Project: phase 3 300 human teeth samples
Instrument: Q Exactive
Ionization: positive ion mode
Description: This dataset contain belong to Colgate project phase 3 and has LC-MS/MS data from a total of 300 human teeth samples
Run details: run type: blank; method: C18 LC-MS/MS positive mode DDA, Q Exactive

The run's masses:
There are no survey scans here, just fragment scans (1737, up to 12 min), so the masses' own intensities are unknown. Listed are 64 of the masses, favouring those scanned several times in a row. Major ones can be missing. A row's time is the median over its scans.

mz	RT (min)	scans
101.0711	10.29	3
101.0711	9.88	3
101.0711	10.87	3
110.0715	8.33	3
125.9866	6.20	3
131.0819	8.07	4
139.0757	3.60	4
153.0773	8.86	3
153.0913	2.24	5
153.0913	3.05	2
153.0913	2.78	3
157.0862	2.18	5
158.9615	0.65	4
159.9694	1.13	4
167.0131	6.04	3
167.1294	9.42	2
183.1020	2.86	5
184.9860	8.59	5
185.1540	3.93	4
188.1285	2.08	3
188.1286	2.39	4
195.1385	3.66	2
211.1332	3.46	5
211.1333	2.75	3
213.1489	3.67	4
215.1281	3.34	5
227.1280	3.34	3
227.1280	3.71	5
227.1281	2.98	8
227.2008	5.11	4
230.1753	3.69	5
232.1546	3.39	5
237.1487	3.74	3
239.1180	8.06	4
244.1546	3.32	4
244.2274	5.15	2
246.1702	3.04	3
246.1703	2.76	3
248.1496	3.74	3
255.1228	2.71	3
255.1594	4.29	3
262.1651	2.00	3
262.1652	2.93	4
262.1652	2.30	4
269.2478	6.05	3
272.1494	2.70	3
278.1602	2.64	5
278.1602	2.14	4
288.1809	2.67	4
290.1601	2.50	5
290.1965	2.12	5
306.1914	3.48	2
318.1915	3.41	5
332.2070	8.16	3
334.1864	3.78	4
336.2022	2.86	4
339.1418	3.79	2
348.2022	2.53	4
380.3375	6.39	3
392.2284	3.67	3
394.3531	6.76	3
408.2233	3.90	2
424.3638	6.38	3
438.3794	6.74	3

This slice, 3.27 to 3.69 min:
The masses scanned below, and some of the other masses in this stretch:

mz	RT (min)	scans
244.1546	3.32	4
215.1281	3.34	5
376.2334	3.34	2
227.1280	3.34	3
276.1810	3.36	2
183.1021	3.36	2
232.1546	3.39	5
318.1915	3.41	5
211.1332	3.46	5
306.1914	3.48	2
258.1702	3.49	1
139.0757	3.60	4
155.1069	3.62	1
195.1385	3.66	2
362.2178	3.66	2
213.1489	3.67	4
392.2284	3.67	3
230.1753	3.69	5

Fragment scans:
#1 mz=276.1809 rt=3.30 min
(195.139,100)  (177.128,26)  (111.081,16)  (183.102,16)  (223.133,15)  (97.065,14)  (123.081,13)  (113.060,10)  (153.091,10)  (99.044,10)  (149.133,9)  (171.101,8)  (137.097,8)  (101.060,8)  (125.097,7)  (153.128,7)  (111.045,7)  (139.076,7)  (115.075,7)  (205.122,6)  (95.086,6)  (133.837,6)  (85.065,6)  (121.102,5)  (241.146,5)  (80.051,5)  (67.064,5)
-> Ion C13H26NO5+, likely [M+NH4]+ of C13H22O5; structure open.
Peaks:
  85.065: C5H9O+
  95.086: C7H11+
  97.065: C6H9O+
  99.044: C5H7O2+
  101.060: C5H9O2+
  111.045: C6H7O2+
  111.081: C7H11O+
  113.060: C6H9O2+
  115.075: C6H11O2+
  121.102: C9H13+
  125.097: C8H13O+
  137.097: C9H13O+
  139.076: C8H11O2+
  149.133: C11H17+
  153.128: C10H17O+
  171.101: C9H15O3+
  177.128: C12H17O+
  183.102: C10H15O3+
  195.139: C12H19O2+
  205.122: C13H17O2+
  223.133: C13H19O3+

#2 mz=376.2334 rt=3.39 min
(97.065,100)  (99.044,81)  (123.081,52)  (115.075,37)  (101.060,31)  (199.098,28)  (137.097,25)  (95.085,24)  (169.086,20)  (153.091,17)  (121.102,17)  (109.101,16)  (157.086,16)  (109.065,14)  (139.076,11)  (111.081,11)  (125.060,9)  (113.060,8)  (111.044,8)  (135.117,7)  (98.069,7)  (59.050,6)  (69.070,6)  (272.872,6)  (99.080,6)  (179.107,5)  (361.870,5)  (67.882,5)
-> Ion C18H34NO7+, likely [M+NH4]+ of C18H30O7; structure open.
Peaks:
  59.050: C3H7O+
  69.070: C5H9+
  95.085: C7H11+
  97.065: C6H9O+
  99.044: C5H7O2+
  99.080: C6H11O+
  101.060: C5H9O2+
  109.065: C7H9O+
  109.101: C8H13+
  111.044: C6H7O2+
  111.081: C7H11O+
  113.060: C6H9O2+
  115.075: C6H11O2+
  121.102: C9H13+
  125.060: C7H9O2+
  135.117: C10H15+
  137.097: C9H13O+
  139.076: C8H11O2+
  153.091: C9H13O2+
  157.086: C8H13O3+
  169.086: C9H13O3+
  179.107: C11H15O2+
  199.098: C10H15O4+

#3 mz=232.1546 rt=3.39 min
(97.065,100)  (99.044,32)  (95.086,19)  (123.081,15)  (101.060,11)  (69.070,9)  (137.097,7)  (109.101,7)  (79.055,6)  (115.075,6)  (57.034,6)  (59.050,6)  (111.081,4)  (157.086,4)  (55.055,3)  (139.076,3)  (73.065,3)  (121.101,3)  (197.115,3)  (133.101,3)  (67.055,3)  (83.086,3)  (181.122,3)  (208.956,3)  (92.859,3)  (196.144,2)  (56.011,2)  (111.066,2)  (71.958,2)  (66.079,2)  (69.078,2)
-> The ion is C11H22NO4+.
Peaks:
  57.034: C3H5O+
  59.050: C3H7O+
  69.070: C5H9+
  79.055: C6H7+
  95.086: C7H11+
  97.065: C6H9O+
  99.044: C5H7O2+
  101.060: C5H9O2+
  109.101: C8H13+
  115.075: C6H11O2+
  137.097: C9H13O+

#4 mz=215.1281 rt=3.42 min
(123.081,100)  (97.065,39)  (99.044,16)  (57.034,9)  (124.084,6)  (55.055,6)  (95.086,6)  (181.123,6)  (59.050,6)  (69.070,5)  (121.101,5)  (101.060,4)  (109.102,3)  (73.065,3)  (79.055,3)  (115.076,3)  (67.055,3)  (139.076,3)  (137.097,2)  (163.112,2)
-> Ion C11H19O4+, likely [M+H]+ of C11H18O4; structure open.
Peaks:
  55.055: C4H7+
  57.034: C3H5O+
  59.050: C3H7O+
  69.070: C5H9+
  95.086: C7H11+
  97.065: C6H9O+
  99.044: C5H7O2+
  121.101: C9H13+

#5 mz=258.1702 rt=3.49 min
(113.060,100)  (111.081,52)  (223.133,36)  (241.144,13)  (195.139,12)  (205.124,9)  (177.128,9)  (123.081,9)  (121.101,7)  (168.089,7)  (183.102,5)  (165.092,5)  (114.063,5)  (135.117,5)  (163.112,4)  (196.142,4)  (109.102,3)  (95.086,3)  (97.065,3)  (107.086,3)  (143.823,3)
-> The ion is C13H24NO4+.
Peaks:
  111.081: C7H11O+
  113.060: C6H9O2+
  121.101: C9H13+
  135.117: C10H15+
  163.112: C11H15O+
  165.092: C10H13O2+
  177.128: C12H17O+
  183.102: C10H15O3+
  195.139: C12H19O2+
  205.124: C13H17O2+
  223.133: C13H19O3+
  241.144: C13H21O4+

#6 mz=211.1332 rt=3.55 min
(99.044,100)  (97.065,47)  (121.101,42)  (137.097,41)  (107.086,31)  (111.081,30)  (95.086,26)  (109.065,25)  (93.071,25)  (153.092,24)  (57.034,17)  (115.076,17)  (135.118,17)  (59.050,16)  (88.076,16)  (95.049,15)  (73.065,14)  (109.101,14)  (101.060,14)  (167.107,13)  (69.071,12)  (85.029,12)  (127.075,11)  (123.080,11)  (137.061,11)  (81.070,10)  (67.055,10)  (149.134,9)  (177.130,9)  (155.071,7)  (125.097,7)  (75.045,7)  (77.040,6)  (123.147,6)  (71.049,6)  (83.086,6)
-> The ion is C12H19O3+.
Peaks:
  57.034: C3H5O+
  59.050: C3H7O+
  67.055: C5H7+
  69.071: C5H9+
  71.049: C4H7O+
  73.065: C4H9O+
  75.045: C3H7O2+
  81.070: C6H9+
  83.086: C6H11+
  85.029: C4H5O2+
  93.071: C7H9+
  95.049: C6H7O+
  95.086: C7H11+
  97.065: C6H9O+
  99.044: C5H7O2+
  101.060: C5H9O2+
  107.086: C8H11+
  109.065: C7H9O+
  109.101: C8H13+
  111.081: C7H11O+
  115.076: C6H11O2+
  121.101: C9H13+
  125.097: C8H13O+
  127.075: C7H11O2+
  135.118: C10H15+
  137.061: C8H9O2+
  137.097: C9H13O+
  153.092: C9H13O2+
  155.071: C8H11O3+
  167.107: C10H15O2+

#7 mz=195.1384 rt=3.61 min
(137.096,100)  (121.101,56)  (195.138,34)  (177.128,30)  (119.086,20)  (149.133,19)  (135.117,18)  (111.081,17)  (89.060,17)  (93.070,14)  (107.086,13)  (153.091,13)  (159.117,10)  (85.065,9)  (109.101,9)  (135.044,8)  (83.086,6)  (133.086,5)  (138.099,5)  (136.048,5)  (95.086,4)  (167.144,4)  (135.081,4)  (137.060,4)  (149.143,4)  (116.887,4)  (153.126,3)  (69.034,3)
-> The ion is C12H19O2+.
Peaks:
  83.086: C6H11+
  85.065: C5H9O+
  93.070: C7H9+
  95.086: C7H11+
  107.086: C8H11+
  109.101: C8H13+
  111.081: C7H11O+
  119.086: C9H11+
  121.101: C9H13+
  135.081: C9H11O+
  135.117: C10H15+
  137.096: C9H13O+
  149.133: C11H17+
  153.091: C9H13O2+
  159.117: C12H15+
  167.144: C11H19O+
  177.128: C12H17O+
  195.138: precursor

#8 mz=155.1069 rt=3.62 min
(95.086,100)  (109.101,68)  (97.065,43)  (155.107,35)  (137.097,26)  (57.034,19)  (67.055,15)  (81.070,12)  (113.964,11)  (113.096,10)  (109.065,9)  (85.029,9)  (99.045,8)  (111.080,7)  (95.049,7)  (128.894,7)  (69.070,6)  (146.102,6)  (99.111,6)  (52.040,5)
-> The ion is C9H15O2+.
Peaks:
  57.034: C3H5O+
  67.055: C5H7+
  69.070: C5H9+
  81.070: C6H9+
  85.029: C4H5O2+
  95.049: C6H7O+
  95.086: C7H11+
  97.065: C6H9O+
  99.045: C5H7O2+
  109.065: C7H9O+
  109.101: C8H13+
  111.080: C7H11O+
  113.096: C7H13O+
  137.097: C9H13O+
  155.107: precursor

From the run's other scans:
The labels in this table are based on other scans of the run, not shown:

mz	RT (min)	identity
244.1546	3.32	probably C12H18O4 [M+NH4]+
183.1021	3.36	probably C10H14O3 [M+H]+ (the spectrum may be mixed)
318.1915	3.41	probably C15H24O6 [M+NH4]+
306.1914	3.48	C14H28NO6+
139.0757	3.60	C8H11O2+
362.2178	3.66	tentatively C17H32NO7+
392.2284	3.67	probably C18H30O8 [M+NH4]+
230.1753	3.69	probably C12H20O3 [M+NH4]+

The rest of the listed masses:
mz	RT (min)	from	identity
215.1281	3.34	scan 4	probably C11H18O4 [M+H]+
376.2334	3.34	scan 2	probably C18H30O7 [M+NH4]+
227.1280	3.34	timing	probably [M+H]+ of the molecule that gives 244.1546 (C12H18O4)
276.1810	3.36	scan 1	probably C13H22O5 [M+NH4]+
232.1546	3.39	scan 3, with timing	probably [M+NH4]+ of the molecule that gives 215.1281 (C11H18O4)
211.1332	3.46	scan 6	C12H19O3+
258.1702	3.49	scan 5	C13H24NO4+
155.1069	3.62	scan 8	C9H15O2+
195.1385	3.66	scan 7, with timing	probably [M+H-H2O]+ of the molecule that gives 230.1753 (C12H20O3)
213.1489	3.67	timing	probably [M+H]+ of the molecule that gives 230.1753 (C12H20O3)

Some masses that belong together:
- At 3.32 min, 2 masses probably come from one molecule, C12H18O4: 244.1546 [M+NH4]+ and 227.1280 [M+H]+.
- At 3.34 min, 2 masses probably come from one molecule, C11H18O4: 215.1281 [M+H]+ and 232.1546 [M+NH4]+.
- At 3.69 min, 3 masses probably come from one molecule, C12H20O3: 230.1753 [M+NH4]+, 213.1489 [M+H]+ and 195.1385 [M+H-H2O]+.